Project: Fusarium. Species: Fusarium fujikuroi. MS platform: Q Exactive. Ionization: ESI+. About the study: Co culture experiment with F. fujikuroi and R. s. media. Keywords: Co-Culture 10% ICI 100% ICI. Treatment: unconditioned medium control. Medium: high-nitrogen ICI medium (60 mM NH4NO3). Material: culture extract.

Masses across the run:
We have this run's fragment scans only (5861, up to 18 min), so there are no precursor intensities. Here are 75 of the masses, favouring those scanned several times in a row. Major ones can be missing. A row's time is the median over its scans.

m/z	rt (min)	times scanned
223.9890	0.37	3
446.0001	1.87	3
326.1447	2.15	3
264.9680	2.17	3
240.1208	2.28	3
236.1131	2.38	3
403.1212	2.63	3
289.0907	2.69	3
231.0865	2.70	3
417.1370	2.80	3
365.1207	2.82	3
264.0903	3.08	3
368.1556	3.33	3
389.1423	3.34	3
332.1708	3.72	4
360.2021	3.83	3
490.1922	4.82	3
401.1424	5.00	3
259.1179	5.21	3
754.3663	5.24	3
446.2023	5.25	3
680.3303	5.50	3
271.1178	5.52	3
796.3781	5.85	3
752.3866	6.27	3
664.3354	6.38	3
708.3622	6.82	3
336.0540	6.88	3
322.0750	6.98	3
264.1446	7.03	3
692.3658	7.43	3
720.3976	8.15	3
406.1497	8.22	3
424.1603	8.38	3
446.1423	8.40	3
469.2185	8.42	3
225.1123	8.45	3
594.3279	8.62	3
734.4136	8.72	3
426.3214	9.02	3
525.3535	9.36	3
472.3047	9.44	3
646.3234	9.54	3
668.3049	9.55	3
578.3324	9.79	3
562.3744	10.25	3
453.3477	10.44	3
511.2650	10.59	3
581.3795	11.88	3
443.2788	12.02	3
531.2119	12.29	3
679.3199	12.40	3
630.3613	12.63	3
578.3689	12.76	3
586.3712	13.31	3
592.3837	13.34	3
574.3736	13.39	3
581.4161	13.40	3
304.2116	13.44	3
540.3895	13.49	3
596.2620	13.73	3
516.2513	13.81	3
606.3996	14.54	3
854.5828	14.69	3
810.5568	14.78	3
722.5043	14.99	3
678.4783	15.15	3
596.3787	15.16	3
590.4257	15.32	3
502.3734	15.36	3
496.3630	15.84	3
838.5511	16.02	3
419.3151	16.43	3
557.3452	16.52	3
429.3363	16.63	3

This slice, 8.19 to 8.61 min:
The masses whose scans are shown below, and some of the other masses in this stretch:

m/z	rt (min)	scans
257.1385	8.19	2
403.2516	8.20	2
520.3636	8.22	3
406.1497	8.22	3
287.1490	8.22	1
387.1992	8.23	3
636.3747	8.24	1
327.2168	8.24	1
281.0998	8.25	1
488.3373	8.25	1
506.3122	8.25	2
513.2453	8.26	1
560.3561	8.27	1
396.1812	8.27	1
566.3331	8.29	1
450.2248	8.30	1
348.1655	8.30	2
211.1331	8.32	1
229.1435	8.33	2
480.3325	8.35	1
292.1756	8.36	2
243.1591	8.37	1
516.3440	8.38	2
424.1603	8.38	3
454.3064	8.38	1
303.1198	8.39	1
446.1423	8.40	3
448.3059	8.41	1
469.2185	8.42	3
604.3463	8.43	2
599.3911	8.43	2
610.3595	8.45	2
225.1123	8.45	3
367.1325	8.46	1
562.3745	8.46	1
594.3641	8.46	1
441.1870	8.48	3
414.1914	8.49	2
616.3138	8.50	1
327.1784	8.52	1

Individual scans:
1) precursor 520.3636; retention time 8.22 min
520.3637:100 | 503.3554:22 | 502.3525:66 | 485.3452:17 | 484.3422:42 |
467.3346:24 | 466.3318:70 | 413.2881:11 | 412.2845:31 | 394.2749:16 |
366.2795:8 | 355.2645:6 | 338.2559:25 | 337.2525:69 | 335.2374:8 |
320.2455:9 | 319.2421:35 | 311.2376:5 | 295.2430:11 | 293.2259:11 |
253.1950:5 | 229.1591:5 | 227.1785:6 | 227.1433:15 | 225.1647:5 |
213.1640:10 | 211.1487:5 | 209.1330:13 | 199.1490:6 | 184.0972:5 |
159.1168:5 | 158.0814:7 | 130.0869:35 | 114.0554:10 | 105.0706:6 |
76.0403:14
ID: Tentative composition C30H50NO6+. Another ion of the same compound would help confirm this. Estimated probability 0.83.
Fragment ions:
  76.0403 C2H6NO2+
  105.0706 C8H9+
  114.0554 C5H8NO2+
  130.0869 C6H12NO2+
  158.0814 C7H12NO3+
  159.1168 C12H15+
  184.0972 C9H14NO3+
  199.1490 C15H19+
  209.1330 C16H17+
  211.1487 C16H19+
  213.1640 C16H21+
  225.1647 C17H21+
  227.1433 C16H19O+
  229.1591 C16H21O+
  253.1950 C19H25+
  295.2430 C22H31+
  311.2376 C22H31O+
  355.2645 C24H35O2+ loss of C6H15NO4
  412.2845 C23H40O6+•
  466.3318 C30H44NO3+ loss of 3 H2O
  484.3422 C30H46NO4+ loss of 2 H2O
  502.3525 C30H48NO5+ loss of H2O
  520.3637 precursor

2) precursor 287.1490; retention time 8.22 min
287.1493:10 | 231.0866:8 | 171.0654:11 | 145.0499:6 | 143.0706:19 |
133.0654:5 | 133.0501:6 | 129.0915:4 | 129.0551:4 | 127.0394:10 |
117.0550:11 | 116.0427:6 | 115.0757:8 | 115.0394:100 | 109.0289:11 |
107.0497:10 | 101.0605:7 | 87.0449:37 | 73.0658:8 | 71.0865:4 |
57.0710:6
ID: Tentative formulas, best first: C14H23O6+, score 0.81. If right, neutral C14H22O6, [M+H]+. If C14H23O6+: peaks explained: 231.0866 C10H15O6+, 171.0654 C8H11O4+, 145.0499 C6H9O4+, 133.0654 C9H9O+, 133.0501 C5H9O4+, 129.0915 C7H13O2+, 129.0551 C6H9O3+, 127.0394 C6H7O3+, 117.0550 C5H9O3+, 115.0757 C6H11O2+, 115.0394 C5H7O3+, 109.0289 C6H5O2+, 107.0497 C7H7O+, 101.0605 C5H9O2+, 87.0449 C4H7O2+, 73.0658 C4H9O+, 71.0865 C5H11+, 57.0710 C4H9+. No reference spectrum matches.

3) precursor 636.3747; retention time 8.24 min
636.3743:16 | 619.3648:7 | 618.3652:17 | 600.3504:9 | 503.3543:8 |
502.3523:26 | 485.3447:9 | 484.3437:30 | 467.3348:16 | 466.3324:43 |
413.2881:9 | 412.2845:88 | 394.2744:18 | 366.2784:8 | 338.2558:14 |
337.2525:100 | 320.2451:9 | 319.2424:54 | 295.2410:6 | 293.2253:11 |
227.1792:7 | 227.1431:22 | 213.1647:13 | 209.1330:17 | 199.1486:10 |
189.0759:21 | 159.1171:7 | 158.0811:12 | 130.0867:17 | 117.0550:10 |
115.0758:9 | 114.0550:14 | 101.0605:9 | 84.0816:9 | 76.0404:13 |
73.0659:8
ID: Losses from the precursor: H2O to 618.3652. Tentative formulas, best first: C34H54NO10+, score 0.85. If C34H54NO10+: assigned ions: 618.3652 C34H52NO9+, 502.3523 C30H48NO5+, 484.3437 C30H46NO4+, 466.3324 C30H44NO3+, 412.2845 C26H38NO3+, 394.2744 C26H36NO2+, 366.2784 C25H36NO+, 337.2525 C24H33O+, 319.2424 C24H31+, 227.1792 C17H23+, 227.1431 C16H19O+, 213.1647 C16H21+, 209.1330 C16H17+, 199.1486 C15H19+, 189.0759 C8H13O5+, 159.1171 C12H15+, 158.0811 C7H12NO3+, 130.0867 C6H12NO2+, 117.0550 C5H9O3+, 115.0758 C6H11O2+, 114.0550 C5H8NO2+, 101.0605 C5H9O2+, 84.0816 C5H10N+, 76.0404 C2H6NO2+, 73.0659 C4H9O+. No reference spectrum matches.

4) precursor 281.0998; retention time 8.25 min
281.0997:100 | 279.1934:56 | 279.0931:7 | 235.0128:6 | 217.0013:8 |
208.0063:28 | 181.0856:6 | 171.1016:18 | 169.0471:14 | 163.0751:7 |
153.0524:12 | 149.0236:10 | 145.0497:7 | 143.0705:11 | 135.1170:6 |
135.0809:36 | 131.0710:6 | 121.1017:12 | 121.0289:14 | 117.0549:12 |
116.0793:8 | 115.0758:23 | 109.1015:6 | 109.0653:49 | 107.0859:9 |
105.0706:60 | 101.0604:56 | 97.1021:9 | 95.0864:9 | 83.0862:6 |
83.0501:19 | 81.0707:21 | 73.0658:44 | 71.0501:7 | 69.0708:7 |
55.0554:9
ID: By mass alone: 135.0809 C9H11O+, 131.0710 C6H11O3+, 121.1017 C9H13+, 117.0549 C5H9O3+, 115.0758 C6H11O2+, 109.1015 C8H13+, 109.0653 C7H9O+, 107.0859 C8H11+, 105.0706 C8H9+, 101.0604 C5H9O2+, 97.1021 C7H13+, 95.0864 C7H11+, 83.0862 C6H11+, 83.0501 C5H7O+, 81.0707 C6H9+, 71.0501 C4H7O+, 69.0708 C5H9+. No formula scored well. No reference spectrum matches.

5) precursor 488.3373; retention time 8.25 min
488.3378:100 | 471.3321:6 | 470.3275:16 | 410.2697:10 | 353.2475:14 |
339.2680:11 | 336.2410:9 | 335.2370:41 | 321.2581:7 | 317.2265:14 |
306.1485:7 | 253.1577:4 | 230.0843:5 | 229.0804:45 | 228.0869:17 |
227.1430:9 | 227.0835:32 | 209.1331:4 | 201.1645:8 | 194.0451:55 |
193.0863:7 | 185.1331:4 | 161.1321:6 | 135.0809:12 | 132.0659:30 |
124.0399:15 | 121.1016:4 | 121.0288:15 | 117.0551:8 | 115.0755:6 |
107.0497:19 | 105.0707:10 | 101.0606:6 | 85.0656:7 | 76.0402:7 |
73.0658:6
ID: Tentative composition C29H46NO5+. Another ion of the same compound would help confirm this. Estimated probability 0.89.
Fragment ions:
  73.0658 C4H9O+
  76.0402 C2H6NO2+
  85.0656 C5H9O+
  101.0606 C5H9O2+
  105.0707 C8H9+
  107.0497 C7H7O+
  115.0755 C6H11O2+
  117.0551 C5H9O3+
  121.0288 C7H5O2+
  121.1016 C9H13+
  124.0399 C6H6NO2+
  132.0659 C5H10NO3+
  135.0809 C9H11O+
  161.1321 C12H17+
  185.1331 C14H17+
  193.0863 C11H13O3+
  194.0451 C9H8NO4+
  201.1645 C15H21+
  209.1331 C16H17+
  227.1430 C16H19O+
  228.0869 C10H14NO5+
  306.1485 C17H22O5+•
  321.2581 C24H33+ loss of C5H13NO5
  339.2680 C24H35O+ loss of C5H11NO4
  353.2475 C24H33O2+ loss of C5H13NO3
  410.2697 C26H36NO3+
  470.3275 C29H44NO4+ loss of H2O
  488.3378 precursor

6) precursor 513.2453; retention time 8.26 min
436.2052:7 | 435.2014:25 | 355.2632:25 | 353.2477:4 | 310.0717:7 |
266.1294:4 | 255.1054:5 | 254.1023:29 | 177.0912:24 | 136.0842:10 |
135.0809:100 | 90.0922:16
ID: Losses from the precursor: C6H6 to 435.2014. By mass alone: 135.0809 C9H11O+, 90.0922 C4H12NO+. No formula scored well. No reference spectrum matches.

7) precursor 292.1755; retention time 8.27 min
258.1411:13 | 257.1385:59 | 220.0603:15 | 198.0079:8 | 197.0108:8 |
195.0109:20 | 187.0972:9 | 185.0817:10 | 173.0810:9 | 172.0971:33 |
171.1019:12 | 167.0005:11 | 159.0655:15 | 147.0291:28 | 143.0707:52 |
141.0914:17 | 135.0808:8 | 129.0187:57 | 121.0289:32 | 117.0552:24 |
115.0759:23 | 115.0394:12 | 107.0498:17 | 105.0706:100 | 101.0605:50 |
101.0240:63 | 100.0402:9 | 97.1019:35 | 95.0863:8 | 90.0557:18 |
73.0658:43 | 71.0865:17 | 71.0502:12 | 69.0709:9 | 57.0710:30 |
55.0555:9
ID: Tentative composition C13H26NO6+. Estimated probability 0.84.
Fragment ions:
  57.0710 C4H9+
  69.0709 C5H9+
  71.0502 C4H7O+
  71.0865 C5H11+
  73.0658 C4H9O+
  95.0863 C7H11+ loss of C6H15NO6
  97.1019 C7H13+ loss of C6H13NO6
  101.0240 C4H5O3+ loss of C9H21NO3
  101.0605 C5H9O2+ loss of C8H17NO4
  105.0706 C8H9+
  107.0498 C7H7O+
  115.0394 C5H7O3+ loss of C8H19NO3
  115.0759 C6H11O2+ loss of C7H15NO4
  117.0552 C5H9O3+ loss of C8H17NO3
  121.0289 C7H5O2+
  129.0187 C5H5O4+
  135.0808 C9H11O+
  141.0914 C8H13O2+ loss of C5H13NO4
  147.0291 C5H7O5+ loss of C8H19NO
  159.0655 C7H11O4+ loss of C6H15NO2
  171.1019 C9H15O3+ loss of C4H11NO3
  172.0971 C8H14NO3+ loss of C5H12O3
  173.0810 C8H13O4+ loss of C5H13NO2
  187.0972 C9H15O4+ loss of C4H11NO2
  257.1385 C13H21O5+ loss of H2O + NH3

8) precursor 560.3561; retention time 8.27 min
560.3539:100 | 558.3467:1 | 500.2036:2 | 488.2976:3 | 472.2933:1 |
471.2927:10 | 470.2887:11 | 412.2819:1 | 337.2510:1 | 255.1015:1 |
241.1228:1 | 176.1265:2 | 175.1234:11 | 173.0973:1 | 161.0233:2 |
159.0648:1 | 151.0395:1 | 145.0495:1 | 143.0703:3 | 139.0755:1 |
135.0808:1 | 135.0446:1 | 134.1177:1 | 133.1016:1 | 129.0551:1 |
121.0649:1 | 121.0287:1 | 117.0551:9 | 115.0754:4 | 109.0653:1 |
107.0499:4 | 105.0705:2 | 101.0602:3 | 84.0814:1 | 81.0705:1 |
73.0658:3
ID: C30H51NNaO7+; most likely C30H51NO7 as [M+Na]+. No structure assigned. Another ion of the same compound would help confirm this. Estimated probability 0.80.
Fragment ions:
  73.0658 C4H9O+
  81.0705 C6H9+
  84.0814 C5H10N+
  101.0602 C5H9O2+
  105.0705 C8H9+
  107.0499 C7H7O+
  109.0653 C7H9O+
  115.0754 C6H11O2+
  117.0551 C5H9O3+
  121.0287 C7H5O2+
  121.0649 C8H9O+
  129.0551 C6H9O3+
  133.1016 C10H13+
  134.1177 C6H16NO2+
  135.0446 C8H7O2+
  135.0808 C9H11O+
  139.0755 C8H11O2+
  145.0495 C6H9O4+
  151.0395 C8H7O3+
  159.0648 C7H11O4+
  161.0233 C9H5O3+
  173.0973 C12H13O+
  241.1228 C16H17O2+
  255.1015 C16H15O3+
  337.2510 C22H34NaO+
  412.2819 C24H39NNaO3+ loss of C6H12O4
  470.2887 C26H41NNaO5+ loss of C4H10O2
  488.2976 C26H43NNaO6+ loss of C4H8O

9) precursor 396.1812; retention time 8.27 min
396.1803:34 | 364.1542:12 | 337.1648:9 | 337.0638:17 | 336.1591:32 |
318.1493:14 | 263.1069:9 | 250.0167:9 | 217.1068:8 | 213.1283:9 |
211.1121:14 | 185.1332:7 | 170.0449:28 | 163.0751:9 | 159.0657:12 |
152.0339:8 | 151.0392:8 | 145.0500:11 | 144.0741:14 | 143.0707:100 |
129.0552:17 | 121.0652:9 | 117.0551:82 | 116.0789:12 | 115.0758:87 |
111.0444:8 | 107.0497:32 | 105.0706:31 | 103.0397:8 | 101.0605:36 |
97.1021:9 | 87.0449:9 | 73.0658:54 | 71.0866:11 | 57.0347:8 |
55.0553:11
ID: Tentative composition C23H26NO5+. This scan alone may not settle the call. Estimated probability 0.87.
Fragment ions:
  55.0553 C4H7+
  71.0866 C5H11+
  73.0658 C4H9O+
  87.0449 C4H7O2+
  97.1021 C7H13+
  101.0605 C5H9O2+
  103.0397 C4H7O3+
  105.0706 C8H9+
  107.0497 C7H7O+
  111.0444 C6H7O2+
  115.0758 C6H11O2+
  117.0551 C5H9O3+
  121.0652 C8H9O+
  129.0552 C6H9O3+
  145.0500 C6H9O4+
  151.0392 C8H7O3+
  152.0339 C7H6NO3+
  159.0657 C7H11O4+
  163.0751 C10H11O2+
  170.0449 C7H8NO4+
  185.1332 C14H17+
  211.1121 C15H15O+ loss of C8H11NO4
  213.1283 C15H17O+ loss of C8H9NO4
  217.1068 C10H17O5+ loss of C13H9N
  263.1069 C18H15O2+ loss of C5H11NO3
  318.1493 C21H20NO2+ loss of C2H6O3
  336.1591 C21H22NO3+ loss of C2H4O2
  364.1542 C22H22NO4+ loss of CH4O
  396.1803 precursor

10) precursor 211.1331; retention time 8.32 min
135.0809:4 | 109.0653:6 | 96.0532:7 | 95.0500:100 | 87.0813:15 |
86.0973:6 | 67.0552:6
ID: The ion is C12H19O3+. Estimated probability 0.91.
Fragment ions:
  67.0552 C5H7+ loss of C7H12O3
  87.0813 C5H11O+ loss of C7H8O2
  95.0500 C6H7O+ loss of C6H12O2
  109.0653 C7H9O+ loss of C5H10O2
  135.0809 C9H11O+ loss of C3H8O2

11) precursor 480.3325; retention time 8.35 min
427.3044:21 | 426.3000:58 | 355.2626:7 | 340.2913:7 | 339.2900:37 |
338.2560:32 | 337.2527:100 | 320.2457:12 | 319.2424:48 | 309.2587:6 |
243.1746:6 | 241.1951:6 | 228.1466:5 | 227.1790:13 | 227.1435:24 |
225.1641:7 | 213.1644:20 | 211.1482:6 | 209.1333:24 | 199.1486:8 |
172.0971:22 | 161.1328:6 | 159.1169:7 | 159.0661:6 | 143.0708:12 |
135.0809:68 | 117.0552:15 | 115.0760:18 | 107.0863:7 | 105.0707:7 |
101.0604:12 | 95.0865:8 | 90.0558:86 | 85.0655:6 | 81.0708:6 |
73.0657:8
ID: Tentative: Ala-CA (C27H45NO6, [M+H]+), CC(NC(=O)CCC(C)C1CCC2C3C(O)CC4CC(O)CCC4(C)C3CC(O)C12C)C(=O)O, or a close isomer.
Fragment ions:
  90.0558 C3H8NO2+
  95.0865 C7H11+
  105.0707 C8H9+
  107.0863 C8H11+
  159.1169 C12H15+
  161.1328 C12H17+
  172.0971 C8H14NO3+
  199.1486 C15H19+
  209.1333 C16H17+
  211.1482 C16H19+
  213.1644 C16H21+
  225.1641 C17H21+
  227.1435 C16H19O+
  227.1790 C17H23+
  241.1951 C18H25+
  243.1746 C17H23O+
  319.2424 C24H31+
  337.2527 C24H33O+
  426.3000 C27H40NO3+ loss of 3 H2O

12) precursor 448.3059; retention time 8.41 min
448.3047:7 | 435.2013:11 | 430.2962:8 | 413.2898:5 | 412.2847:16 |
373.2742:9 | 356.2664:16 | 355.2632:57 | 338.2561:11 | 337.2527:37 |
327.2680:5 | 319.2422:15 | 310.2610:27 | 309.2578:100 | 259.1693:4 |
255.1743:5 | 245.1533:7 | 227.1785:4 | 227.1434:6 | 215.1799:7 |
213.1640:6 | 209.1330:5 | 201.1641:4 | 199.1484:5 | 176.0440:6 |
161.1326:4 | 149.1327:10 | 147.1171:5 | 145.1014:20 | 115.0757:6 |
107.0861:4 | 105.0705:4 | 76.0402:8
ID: C26H42NO5+; most likely C26H41NO5 as [M+H]+. No structure assigned. Estimated probability 0.93. Class: Steroids and steroid derivatives.
Fragment ions:
  76.0402 C2H6NO2+
  105.0705 C8H9+
  107.0861 C8H11+
  115.0757 C6H11O2+
  145.1014 C11H13+
  147.1171 C11H15+
  149.1327 C11H17+
  161.1326 C12H17+
  199.1484 C15H19+
  201.1641 C15H21+
  209.1330 C16H17+
  213.1640 C16H21+
  215.1799 C16H23+
  227.1434 C16H19O+
  245.1533 C16H21O2+
  255.1743 C18H23O+ loss of C8H19NO4
  259.1693 C17H23O2+ loss of C9H19NO3
  309.2578 C23H33+ loss of C3H9NO5
  319.2422 C24H31+
  327.2680 C23H35O+ loss of C3H7NO4
  337.2527 C24H33O+
  355.2632 C24H35O2+ loss of C2H7NO3
  373.2742 C24H37O3+ loss of C2H5NO2
  412.2847 C26H38NO3+ loss of 2 H2O
  430.2962 C26H40NO4+ loss of H2O
  448.3047 precursor
Structure candidates for C26H41NO5 [M+H]+, most likely first:
  0.12 CC(CCC(=O)NCC(=O)O)C1CCC2C3CCC4CC(O)CCC4(C)C3CC(=O)C12C (in silico)
  0.88 something else

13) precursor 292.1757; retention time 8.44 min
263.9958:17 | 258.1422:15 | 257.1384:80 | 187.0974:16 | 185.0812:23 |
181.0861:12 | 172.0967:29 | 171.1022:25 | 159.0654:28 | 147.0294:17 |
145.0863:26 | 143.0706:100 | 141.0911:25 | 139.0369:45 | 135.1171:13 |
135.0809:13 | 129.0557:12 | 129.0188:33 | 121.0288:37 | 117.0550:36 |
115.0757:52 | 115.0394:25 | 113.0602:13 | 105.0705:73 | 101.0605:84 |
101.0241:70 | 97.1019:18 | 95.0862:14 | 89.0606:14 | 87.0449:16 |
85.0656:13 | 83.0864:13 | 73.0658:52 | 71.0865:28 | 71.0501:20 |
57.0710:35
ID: Tentative composition C13H26NO6+. Estimated probability 0.84.
Fragment ions:
  57.0710 C4H9+
  71.0501 C4H7O+
  71.0865 C5H11+
  73.0658 C4H9O+
  83.0864 C6H11+
  85.0656 C5H9O+
  87.0449 C4H7O2+
  89.0606 C4H9O2+
  95.0862 C7H11+ loss of C6H15NO6
  97.1019 C7H13+ loss of C6H13NO6
  101.0241 C4H5O3+ loss of C9H21NO3
  101.0605 C5H9O2+ loss of C8H17NO4
  105.0705 C8H9+
  113.0602 C6H9O2+ loss of C7H17NO4
  115.0394 C5H7O3+ loss of C8H19NO3
  115.0757 C6H11O2+ loss of C7H15NO4
  117.0550 C5H9O3+ loss of C8H17NO3
  121.0288 C7H5O2+
  129.0188 C5H5O4+
  129.0557 C6H9O3+ loss of C7H17NO3
  135.0809 C9H11O+
  135.1171 C10H15+
  141.0911 C8H13O2+ loss of C5H13NO4
  145.0863 C7H13O3+ loss of C6H13NO3
  147.0294 C5H7O5+ loss of C8H19NO
  159.0654 C7H11O4+ loss of C6H15NO2
  171.1022 C9H15O3+ loss of C4H11NO3
  172.0967 C8H14NO3+ loss of C5H12O3
  181.0861 C10H13O3+
  187.0974 C9H15O4+ loss of C4H11NO2
  257.1384 C13H21O5+ loss of H2O + NH3

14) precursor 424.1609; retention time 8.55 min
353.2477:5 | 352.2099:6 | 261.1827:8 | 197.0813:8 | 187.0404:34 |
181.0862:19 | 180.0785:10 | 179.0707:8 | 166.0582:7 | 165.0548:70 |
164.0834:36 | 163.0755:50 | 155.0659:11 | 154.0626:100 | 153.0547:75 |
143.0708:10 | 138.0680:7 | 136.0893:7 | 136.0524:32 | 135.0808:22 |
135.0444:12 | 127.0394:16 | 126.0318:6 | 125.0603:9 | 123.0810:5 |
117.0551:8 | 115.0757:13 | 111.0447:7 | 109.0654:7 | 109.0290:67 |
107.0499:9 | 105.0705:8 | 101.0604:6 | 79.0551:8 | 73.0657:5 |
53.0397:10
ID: By mass alone: 135.0808 C9H11O+, 127.0394 C6H7O3+, 125.0603 C7H9O2+, 123.0810 C8H11O+, 117.0551 C5H9O3+, 115.0757 C6H11O2+, 111.0447 C6H7O2+, 109.0654 C7H9O+, 109.0290 C6H5O2+, 107.0499 C7H7O+, 105.0705 C8H9+, 101.0604 C5H9O2+, 79.0551 C6H7+. Tentative formulas, best first: C20H26NO9+, score 0.46. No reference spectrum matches.

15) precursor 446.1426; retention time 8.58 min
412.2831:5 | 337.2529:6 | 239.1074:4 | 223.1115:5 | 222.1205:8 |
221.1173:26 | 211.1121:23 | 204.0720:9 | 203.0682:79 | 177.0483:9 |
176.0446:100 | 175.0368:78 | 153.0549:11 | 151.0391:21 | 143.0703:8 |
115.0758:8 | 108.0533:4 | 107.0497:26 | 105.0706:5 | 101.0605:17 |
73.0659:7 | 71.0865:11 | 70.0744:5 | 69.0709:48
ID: By mass alone: 115.0758 C6H11O2+, 107.0497 C7H7O+, 105.0706 C8H9+, 101.0605 C5H9O2+, 71.0865 C5H11+. No formula scored well. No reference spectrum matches.

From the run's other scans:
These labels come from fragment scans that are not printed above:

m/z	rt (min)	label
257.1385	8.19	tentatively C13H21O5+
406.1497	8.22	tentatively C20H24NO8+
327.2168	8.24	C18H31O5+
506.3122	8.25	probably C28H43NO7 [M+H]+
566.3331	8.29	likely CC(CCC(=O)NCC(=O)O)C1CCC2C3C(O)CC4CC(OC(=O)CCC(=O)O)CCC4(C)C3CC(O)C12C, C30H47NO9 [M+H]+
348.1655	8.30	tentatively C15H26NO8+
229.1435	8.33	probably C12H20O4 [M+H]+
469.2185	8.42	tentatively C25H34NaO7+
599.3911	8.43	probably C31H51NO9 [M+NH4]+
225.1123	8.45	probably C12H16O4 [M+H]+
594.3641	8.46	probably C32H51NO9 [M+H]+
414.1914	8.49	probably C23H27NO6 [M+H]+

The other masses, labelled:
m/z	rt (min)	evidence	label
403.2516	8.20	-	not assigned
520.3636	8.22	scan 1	tentatively C30H50NO6+
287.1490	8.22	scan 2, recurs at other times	not assigned (perhaps background, or a peak's tail)
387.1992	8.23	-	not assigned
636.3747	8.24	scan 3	not assigned
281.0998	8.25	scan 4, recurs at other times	not assigned (perhaps background, or a peak's tail)
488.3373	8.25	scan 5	tentatively C29H46NO5+
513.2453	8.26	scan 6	not assigned
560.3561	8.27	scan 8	probably C30H51NO7 [M+Na]+
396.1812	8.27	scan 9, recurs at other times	tentatively C23H26NO5+ (perhaps background, or a peak's tail)
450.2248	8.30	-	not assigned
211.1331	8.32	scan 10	C12H19O3+
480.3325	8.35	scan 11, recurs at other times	tentatively Ala-CA or an isomer, C27H45NO6 [M+H]+ (perhaps background, or a peak's tail)
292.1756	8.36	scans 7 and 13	tentatively C13H26NO6+
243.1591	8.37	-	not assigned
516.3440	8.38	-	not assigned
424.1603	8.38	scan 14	not assigned
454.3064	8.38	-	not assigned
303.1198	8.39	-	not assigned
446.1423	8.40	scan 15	not assigned
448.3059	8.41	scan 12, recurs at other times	probably C26H41NO5 [M+H]+ (perhaps background, or a peak's tail)
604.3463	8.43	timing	probably [M+Na]+ of the molecule that gives 599.3911 (C31H51NO9)
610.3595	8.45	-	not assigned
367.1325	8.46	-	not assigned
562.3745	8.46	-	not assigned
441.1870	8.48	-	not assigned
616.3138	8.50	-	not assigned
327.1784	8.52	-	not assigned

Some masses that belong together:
- At 8.43 min, 2 masses probably come from one molecule, C31H51NO9: 599.3911 [M+NH4]+ and 604.3463 [M+Na]+.